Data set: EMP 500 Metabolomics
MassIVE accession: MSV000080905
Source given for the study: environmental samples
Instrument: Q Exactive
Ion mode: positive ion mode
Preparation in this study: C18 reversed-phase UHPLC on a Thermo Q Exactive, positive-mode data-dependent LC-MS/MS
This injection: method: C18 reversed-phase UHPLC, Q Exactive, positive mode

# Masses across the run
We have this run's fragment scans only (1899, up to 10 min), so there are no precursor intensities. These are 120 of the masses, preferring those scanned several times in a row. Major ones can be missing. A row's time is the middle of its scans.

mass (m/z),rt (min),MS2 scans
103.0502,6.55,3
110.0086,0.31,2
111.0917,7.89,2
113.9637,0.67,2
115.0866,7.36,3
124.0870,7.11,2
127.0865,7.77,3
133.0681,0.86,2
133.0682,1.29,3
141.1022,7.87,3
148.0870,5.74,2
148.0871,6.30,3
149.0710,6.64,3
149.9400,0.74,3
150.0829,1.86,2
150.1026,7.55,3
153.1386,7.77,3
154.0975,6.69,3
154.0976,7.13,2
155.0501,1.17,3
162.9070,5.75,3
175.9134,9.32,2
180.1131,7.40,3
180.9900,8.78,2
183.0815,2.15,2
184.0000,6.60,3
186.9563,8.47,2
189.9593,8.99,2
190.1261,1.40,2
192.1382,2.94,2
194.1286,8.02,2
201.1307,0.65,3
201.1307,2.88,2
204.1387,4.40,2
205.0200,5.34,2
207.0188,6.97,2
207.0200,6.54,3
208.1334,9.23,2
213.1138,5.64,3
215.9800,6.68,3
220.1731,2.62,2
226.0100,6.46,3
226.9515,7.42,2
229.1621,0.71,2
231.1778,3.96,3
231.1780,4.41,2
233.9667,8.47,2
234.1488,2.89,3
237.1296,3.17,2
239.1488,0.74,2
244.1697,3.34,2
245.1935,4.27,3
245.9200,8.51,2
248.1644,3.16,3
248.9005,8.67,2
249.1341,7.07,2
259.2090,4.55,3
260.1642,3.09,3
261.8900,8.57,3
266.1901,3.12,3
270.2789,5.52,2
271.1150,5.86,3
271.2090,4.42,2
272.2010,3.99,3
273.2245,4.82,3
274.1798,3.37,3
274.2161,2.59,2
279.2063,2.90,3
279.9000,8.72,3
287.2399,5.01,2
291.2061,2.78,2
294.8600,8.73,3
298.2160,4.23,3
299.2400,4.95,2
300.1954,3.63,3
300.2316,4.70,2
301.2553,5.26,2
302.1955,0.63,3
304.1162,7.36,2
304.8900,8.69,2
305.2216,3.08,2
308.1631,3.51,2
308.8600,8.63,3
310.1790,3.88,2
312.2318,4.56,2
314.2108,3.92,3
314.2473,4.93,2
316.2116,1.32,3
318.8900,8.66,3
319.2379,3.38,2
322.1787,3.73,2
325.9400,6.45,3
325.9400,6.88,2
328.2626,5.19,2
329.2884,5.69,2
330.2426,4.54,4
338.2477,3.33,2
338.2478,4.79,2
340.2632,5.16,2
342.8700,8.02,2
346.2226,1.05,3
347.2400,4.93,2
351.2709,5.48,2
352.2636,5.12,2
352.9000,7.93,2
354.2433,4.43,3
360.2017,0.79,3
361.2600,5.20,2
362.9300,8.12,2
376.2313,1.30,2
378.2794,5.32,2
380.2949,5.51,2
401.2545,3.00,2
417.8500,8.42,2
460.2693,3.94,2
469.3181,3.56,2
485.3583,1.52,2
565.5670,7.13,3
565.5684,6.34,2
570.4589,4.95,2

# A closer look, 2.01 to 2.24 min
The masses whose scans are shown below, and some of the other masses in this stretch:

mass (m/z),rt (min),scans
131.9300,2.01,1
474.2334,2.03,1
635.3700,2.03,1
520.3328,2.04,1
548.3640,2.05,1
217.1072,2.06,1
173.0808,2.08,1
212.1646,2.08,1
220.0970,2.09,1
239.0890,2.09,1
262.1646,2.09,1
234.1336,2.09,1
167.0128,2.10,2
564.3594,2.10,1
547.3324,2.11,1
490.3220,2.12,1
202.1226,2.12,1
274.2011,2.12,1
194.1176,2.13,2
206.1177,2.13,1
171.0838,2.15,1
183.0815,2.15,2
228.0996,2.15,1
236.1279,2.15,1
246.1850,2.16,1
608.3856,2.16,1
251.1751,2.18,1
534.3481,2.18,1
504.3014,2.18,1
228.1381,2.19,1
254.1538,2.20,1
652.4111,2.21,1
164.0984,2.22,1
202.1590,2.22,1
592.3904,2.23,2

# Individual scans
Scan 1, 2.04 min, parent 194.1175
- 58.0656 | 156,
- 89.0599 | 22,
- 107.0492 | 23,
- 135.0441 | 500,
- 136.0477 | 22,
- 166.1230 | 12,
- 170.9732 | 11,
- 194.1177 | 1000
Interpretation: [M]+ of C11H16NO2; a weak lead is (4-carboxyphenyl)methyl-trimethylazanium, C[N+](C)(C)Cc1ccc(C(=O)O)cc1 or something close to it. Confidence 0.52.
Fragment ions:
  194.1177 = C11H16NO2+ precursor
  135.0441 = C8H7O2+ (C3H9N lost)
  107.0492 = C7H7O+ (C4H9NO lost)
  58.0656 = C3H8N+ (C8H8O2 lost)
Structure candidates for C11H16NO2 [M]+, most likely first:
  (4-carboxyphenyl)methyl-trimethylazanium, C[N+](C)(C)Cc1ccc(C(=O)O)cc1 (30%)
  (3-carboxyphenyl)methyl-trimethylazanium, C[N+](C)(C)Cc1cccc(C(=O)O)c1 (6%)
  something else (64%)

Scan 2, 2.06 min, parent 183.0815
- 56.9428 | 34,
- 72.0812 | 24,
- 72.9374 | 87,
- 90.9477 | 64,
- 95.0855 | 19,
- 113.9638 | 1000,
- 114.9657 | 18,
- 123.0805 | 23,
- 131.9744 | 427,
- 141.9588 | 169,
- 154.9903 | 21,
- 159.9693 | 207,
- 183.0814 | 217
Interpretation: Composition C8H16NaOS+; not identified further. This ion alone may not settle the call. Some main peaks are unassigned, so the spectrum may be mixed.

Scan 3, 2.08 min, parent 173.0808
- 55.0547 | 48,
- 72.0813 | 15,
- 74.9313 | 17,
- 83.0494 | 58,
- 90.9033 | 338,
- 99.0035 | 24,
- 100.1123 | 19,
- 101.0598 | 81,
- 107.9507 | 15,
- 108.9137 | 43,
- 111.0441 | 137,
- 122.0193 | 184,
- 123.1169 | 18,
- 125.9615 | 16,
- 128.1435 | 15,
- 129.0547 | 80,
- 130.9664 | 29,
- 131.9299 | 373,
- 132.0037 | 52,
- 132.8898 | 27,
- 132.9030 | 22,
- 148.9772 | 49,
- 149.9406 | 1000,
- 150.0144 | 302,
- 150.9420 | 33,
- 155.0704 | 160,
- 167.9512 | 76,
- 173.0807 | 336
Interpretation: Composition C8H13O4+; not identified further. Possibly formed in the source. Some main peaks are unassigned, so the spectrum may be mixed.

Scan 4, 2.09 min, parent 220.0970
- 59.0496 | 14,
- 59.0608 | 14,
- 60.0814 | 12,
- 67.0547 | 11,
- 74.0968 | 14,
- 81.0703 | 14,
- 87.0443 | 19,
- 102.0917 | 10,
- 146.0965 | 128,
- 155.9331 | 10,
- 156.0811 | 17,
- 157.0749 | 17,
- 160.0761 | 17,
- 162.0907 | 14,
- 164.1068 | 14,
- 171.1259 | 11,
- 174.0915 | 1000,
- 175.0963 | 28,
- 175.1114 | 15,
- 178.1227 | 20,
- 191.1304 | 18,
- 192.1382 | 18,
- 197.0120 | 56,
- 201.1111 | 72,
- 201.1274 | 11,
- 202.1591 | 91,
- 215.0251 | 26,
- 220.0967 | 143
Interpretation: Composition C12H14NO3+; not identified further. Confidence 1.00.
Fragment ions:
  220.0967 = C12H14NO3+ precursor
  174.0915 = C11H12NO+ (CH2O2 lost)
  146.0965 = C10H12N+ (C2H2O3 lost)

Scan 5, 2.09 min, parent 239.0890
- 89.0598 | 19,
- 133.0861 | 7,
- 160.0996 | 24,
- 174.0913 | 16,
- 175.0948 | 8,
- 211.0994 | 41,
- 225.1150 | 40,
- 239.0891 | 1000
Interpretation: Ion formula probably C10H16NaO5+. This ion alone may not settle the call.

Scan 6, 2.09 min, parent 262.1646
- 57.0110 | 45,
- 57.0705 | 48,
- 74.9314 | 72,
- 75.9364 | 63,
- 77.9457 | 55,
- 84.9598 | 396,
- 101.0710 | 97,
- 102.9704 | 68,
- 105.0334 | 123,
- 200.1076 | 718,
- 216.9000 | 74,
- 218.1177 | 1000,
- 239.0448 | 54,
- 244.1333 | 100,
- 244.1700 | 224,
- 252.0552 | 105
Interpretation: Ion formula probably C12H24NO5+. This scan alone may not settle the call.

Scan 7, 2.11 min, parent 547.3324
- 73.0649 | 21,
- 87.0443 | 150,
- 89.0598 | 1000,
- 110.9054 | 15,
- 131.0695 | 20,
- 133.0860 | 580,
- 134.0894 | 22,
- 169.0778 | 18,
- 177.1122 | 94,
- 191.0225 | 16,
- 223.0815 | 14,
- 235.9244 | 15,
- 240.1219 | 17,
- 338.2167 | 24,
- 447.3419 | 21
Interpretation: Likely dodecaethylene glycol, OCCOCCOCCOCCOCCOCCOCCOCCOCCOCCOCCOCCO (C24H50O13, [M+H]+). Confidence 0.84. Likely class: Organooxygen compounds.
Fragment ions:
  177.1122 = C8H17O4+ (piece *CCOCCOCCOCCO)
  133.0860 = C6H13O3+ (piece *CCOCCOCCO)
  89.0598 = C4H9O2+ (piece *CCOCCO)
  87.0443 = C4H7O2+
Structure candidates for C24H50O13 [M+H]+, most likely first:
  dodecaethylene glycol, OCCOCCOCCOCCOCCOCCOCCOCCOCCOCCOCCOCCO (84%)
  something else (16%)

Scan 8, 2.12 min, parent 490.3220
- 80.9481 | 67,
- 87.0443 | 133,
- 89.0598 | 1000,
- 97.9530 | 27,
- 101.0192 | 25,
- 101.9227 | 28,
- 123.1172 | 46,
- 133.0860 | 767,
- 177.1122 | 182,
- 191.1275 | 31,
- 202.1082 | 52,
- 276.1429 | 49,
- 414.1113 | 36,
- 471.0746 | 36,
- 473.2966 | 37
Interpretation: C21H48NO11+; most likely C21H44O11 as [M+NH4]+. No structure assigned. Confidence 0.98.
Fragment ions:
  202.1082 = C9H16NO4+
  177.1122 = C8H17O4+
  133.0860 = C6H13O3+
  123.1172 = C9H15+
  89.0598 = C4H9O2+
  87.0443 = C4H7O2+

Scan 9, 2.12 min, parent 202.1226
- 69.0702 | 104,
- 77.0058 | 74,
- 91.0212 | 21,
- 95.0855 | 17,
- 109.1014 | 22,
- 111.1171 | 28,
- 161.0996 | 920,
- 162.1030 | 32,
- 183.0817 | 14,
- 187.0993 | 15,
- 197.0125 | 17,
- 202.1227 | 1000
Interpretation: Ion formula probably C13H16NO+. Possibly formed in the source.

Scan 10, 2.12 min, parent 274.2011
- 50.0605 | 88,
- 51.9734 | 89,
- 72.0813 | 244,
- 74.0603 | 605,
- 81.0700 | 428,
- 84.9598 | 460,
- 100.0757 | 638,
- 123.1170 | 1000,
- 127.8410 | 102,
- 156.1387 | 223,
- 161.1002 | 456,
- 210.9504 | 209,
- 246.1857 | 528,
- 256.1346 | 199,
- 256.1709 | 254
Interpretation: Ion formula probably C14H28NO4+. Confidence 0.55.
Fragment ions:
  156.1387 = C9H18NO+ (C5H10O3 lost)
  123.1170 = C9H15+ (C5H13NO4 lost)
  100.0757 = C5H10NO+ (C9H18O3 lost)
  81.0700 = C6H9+ (C8H19NO4 lost)
  74.0603 = C3H8NO+
  72.0813 = C4H10N+
Structure candidates for C14H27NO4 [M+H]+, most likely first:
  CC(C)(C)OC(=O)CC1CC(CCN)OC(C)(C)O1 (37%)
  something else (63%)

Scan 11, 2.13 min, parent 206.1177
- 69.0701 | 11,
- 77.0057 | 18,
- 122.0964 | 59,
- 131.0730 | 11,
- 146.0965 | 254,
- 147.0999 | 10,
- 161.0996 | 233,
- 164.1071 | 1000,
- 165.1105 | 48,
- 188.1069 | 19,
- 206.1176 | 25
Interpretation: C12H16NO2+; most likely C12H15NO2 as [M+H]+. No structure assigned. Confidence 0.91.
Fragment ions:
  206.1176 = C12H16NO2+ precursor
  164.1071 = C10H14NO+ (C2H2O lost)
  146.0965 = C10H12N+ (C2H4O2 lost)
  122.0964 = C8H12N+ (C4H4O2 lost)

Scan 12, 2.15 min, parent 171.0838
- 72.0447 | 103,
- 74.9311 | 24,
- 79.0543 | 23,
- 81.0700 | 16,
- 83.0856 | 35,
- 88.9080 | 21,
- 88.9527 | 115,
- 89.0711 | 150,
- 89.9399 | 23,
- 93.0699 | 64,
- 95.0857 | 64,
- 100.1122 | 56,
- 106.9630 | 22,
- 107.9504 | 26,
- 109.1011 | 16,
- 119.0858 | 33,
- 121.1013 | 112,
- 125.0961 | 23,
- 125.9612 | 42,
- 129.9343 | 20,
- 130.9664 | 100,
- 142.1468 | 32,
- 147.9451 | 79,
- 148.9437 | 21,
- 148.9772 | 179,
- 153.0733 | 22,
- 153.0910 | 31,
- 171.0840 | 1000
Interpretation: Ion formula probably C9H15OS+. This ion alone may not settle the call.

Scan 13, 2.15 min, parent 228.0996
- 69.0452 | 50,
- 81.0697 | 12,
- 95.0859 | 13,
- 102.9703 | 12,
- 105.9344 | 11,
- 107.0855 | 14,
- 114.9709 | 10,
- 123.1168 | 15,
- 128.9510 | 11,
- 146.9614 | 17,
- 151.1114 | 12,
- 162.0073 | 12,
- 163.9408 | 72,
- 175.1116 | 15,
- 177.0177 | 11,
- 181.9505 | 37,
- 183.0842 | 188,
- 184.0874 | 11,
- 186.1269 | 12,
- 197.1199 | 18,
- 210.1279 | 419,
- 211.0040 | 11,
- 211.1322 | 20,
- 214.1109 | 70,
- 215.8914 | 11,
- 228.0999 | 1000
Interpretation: Appears at about the same time as scan 11, and together they fit one molecule, C12H15NO2, as [M+H]+ there and [M+Na]+ here. So this ion is probably C12H15NNaO2+.

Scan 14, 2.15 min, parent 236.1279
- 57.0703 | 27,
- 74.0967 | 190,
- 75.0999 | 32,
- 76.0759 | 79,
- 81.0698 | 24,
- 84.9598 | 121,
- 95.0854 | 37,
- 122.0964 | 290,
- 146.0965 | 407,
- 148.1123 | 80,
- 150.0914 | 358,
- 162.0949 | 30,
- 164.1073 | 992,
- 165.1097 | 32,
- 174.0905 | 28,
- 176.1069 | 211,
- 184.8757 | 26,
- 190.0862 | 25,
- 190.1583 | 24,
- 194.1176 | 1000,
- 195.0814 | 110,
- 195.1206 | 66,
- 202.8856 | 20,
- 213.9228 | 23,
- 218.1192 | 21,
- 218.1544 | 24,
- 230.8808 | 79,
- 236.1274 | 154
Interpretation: C13H18NO3+; most likely C13H17NO3 as [M+H]+. No structure assigned. Confidence 0.89.
Fragment ions:
  236.1274 = C13H18NO3+ precursor
  194.1176 = C11H16NO2+ (C2H2O lost)
  176.1069 = C11H14NO+ (C2H4O2 lost)
  164.1073 = C10H14NO+ (C3H4O2 lost)
  150.0914 = C9H12NO+ (C4H6O2 lost)
  148.1123 = C10H14N+ (C3H4O3 lost)
  146.0965 = C10H12N+ (C3H6O3 lost)
  122.0964 = C8H12N+ (C5H6O3 lost)
  76.0759 = C3H10NO+ (C10H8O2 lost)
  74.0967 = C4H12N+ (C9H6O3 lost)

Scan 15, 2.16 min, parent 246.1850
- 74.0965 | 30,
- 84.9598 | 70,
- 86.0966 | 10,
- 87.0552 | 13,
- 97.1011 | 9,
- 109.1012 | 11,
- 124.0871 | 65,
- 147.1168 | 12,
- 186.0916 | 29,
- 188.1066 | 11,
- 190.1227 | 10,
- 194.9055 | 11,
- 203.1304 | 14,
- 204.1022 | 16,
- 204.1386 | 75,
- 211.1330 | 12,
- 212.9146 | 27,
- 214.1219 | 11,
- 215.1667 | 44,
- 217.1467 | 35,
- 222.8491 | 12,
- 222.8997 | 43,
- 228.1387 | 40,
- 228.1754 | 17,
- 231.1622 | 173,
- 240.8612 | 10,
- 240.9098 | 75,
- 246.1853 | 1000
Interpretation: C16H24NO+; most likely C16H23NO as [M+H]+. No structure assigned. Confidence 0.84.
Fragment ions:
  246.1853 = C16H24NO+ precursor
  231.1622 = C15H21NO+•
  228.1754 = C16H22N+ (H2O lost)
  217.1467 = C14H19NO+•
  215.1667 = C15H21N+•
  204.1386 = C13H18NO+ (C3H6 lost)
  190.1227 = C12H16NO+ (C4H8 lost)
  188.1066 = C12H14NO+ (C4H10 lost)
  147.1168 = C11H15+ (C5H9NO lost)
  109.1012 = C8H13+ (C8H11NO lost)
  97.1011 = C7H13+ (C9H11NO lost)
  86.0966 = C5H12N+ (C11H12O lost)
  74.0965 = C4H12N+ (C12H12O lost)
Structure candidates for C16H23NO [M+H]+, most likely first:
  CC1(C)CCN2CCC(C)(C)c3c(O)ccc1c32 (29%)
  something else (71%)

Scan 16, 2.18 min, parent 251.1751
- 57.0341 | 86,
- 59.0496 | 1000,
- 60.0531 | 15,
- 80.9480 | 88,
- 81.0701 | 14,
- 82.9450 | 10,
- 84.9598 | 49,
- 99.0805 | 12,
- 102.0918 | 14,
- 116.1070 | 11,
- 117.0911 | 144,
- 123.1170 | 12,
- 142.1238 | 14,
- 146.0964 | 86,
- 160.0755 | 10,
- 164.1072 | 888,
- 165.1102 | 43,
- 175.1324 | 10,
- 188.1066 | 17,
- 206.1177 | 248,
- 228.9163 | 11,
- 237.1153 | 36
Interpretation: Ion formula probably C14H23N2O2+. Confidence 0.67.
Fragment ions:
  206.1177 = C12H16NO2+ (C2H7N lost)
  164.1072 = C10H14NO+ (C4H9NO lost)
  146.0964 = C10H12N+ (C4H11NO2 lost)
  117.0911 = C6H13O2+ (C8H10N2 lost)
  59.0496 = C3H7O+ (C11H16N2O lost)
  57.0341 = C3H5O+ (C11H18N2O lost)

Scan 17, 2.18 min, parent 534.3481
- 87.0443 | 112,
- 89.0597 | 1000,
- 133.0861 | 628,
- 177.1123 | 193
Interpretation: C23H52NO12+; most likely C23H48O12 as [M+NH4]+. No structure assigned. Confidence 0.99.
Fragment ions:
  177.1123 = C8H17O4+
  133.0861 = C6H13O3+
  89.0597 = C4H9O2+
  87.0443 = C4H7O2+

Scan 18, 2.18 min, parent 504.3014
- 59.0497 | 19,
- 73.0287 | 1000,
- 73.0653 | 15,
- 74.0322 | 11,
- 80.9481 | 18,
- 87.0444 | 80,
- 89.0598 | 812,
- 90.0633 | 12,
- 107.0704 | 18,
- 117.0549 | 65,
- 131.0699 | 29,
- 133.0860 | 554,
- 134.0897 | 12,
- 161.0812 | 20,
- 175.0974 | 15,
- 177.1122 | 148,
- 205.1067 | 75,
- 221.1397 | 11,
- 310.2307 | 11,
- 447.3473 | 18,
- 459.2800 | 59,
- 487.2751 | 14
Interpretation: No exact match. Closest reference: undecaethylene glycol, OCCOCCOCCOCCOCCOCCOCCOCCOCCOCCOCCO ([M+NH4]+ 520.3328), shifted by -16.0313 (-CH4). Ion C21H46NO12+, neutral C21H42O12. The link is tentative.
Fragment ions:
  487.2751 = C21H43O12+ (NH3 lost)
  221.1397 = C10H21O5+
  205.1067 = C9H17O5+
  177.1122 = C8H17O4+
  175.0974 = C8H15O4+
  161.0812 = C7H13O4+
  133.0860 = C6H13O3+
  131.0699 = C6H11O3+
  117.0549 = C5H9O3+
  89.0598 = C4H9O2+
  87.0444 = C4H7O2+
  73.0653 = C4H9O+
  73.0287 = C3H5O2+

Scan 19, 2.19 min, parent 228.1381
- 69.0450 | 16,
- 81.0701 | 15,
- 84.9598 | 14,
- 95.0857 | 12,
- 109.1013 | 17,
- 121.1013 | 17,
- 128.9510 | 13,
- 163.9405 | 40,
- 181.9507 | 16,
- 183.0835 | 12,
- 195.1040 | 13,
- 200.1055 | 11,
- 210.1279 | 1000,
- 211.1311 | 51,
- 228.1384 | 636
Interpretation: C15H18NO+; most likely C15H17NO as [M+H]+. No structure assigned. Confidence 0.93.
Fragment ions:
  228.1384 = C15H18NO+ precursor
  210.1279 = C15H16N+ (H2O lost)
Structure candidates, most likely first:
  9-hydroxy-1,3,3-trimethyl-1,2-dihydrocarbazol-9-ium, CC1CC(C)(C)C=C2C1=[N+](O)c1ccccc12 as [M]+ (10%)
  2-(N-methylanilino)-1-phenylethanol, CN(CC(O)c1ccccc1)c1ccccc1 as [M+H]+ (4%)
  Cc1cc(C)c2c(CO)c3c(nc2c1)CCC3 as [M+H]+ (4%)
  something else (82%)

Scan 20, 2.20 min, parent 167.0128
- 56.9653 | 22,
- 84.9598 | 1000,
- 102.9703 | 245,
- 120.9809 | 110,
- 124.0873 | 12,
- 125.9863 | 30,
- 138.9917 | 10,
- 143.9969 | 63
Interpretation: Reads as inorganic or metal-containing ion. Confidence 0.80.

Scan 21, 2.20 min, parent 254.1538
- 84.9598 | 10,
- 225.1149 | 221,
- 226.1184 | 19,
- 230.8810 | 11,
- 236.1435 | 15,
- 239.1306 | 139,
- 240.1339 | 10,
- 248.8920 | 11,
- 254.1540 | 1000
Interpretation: C17H20NO+; most likely C17H19NO as [M+H]+. No structure assigned. Confidence 0.90.
Fragment ions:
  254.1540 = C17H20NO+ precursor
  239.1306 = C16H17NO+•
  236.1435 = C17H18N+ (H2O lost)
  225.1149 = C15H15NO+•

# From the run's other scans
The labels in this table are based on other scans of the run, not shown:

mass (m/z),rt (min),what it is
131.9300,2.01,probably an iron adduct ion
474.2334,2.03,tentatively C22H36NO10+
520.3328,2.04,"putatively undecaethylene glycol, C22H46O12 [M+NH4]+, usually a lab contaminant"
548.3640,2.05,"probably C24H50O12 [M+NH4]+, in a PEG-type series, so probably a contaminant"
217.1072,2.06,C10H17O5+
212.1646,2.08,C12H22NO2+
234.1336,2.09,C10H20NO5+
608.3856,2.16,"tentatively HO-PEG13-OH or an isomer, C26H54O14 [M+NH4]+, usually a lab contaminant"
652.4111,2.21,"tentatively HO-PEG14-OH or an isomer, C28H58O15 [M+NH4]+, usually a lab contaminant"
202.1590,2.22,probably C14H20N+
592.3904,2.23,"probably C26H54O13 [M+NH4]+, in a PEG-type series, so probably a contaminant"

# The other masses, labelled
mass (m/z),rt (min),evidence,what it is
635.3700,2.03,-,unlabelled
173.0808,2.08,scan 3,probably C8H13O4+ (the spectrum may be mixed)
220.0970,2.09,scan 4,C12H14NO3+
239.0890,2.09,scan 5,tentatively C10H16NaO5+
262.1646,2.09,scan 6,tentatively C12H24NO5+
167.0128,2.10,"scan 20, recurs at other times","probably an inorganic or metal-containing ion (perhaps background, or a peak's tail)"
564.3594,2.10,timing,"probably [M+NH4]+ of the molecule that gives 547.3324 (likely dodecaethylene glycol), usually a lab contaminant"
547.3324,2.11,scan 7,"likely dodecaethylene glycol, C24H50O13 [M+H]+, usually a lab contaminant"
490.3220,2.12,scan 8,probably C21H44O11 [M+NH4]+
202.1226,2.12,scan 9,tentatively C13H16NO+
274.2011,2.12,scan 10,tentatively C14H28NO4+
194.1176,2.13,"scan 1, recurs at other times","tentatively (4-carboxyphenyl)methyl-trimethylazanium or an isomer, C11H16NO2 [M]+, usually a lab contaminant (perhaps background, or a peak's tail)"
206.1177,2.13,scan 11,probably C12H15NO2 [M+H]+
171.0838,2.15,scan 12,tentatively C9H15OS+
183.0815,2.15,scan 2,probably C8H16NaOS+ (the spectrum may be mixed)
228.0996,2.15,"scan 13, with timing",probably [M+Na]+ of the molecule that gives 206.1177 (C12H15NO2)
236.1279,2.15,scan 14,probably C13H17NO3 [M+H]+
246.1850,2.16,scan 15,probably C16H23NO [M+H]+
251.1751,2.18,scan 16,tentatively C14H23N2O2+
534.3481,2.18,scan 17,probably C23H48O12 [M+NH4]+
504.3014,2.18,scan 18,probably C21H42O12 [M+NH4]+
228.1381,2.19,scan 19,probably C15H17NO [M+H]+
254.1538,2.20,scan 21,probably C17H19NO [M+H]+
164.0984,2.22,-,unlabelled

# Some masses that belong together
- At 2.11 min, 2 masses probably come from one molecule, likely dodecaethylene glycol (C24H50O13), usually a lab contaminant: 547.3324 [M+H]+ and 564.3594 [M+NH4]+.
- At 2.13 min, 2 masses probably come from one molecule, C12H15NO2: 206.1177 [M+H]+ and 228.0996 [M+Na]+.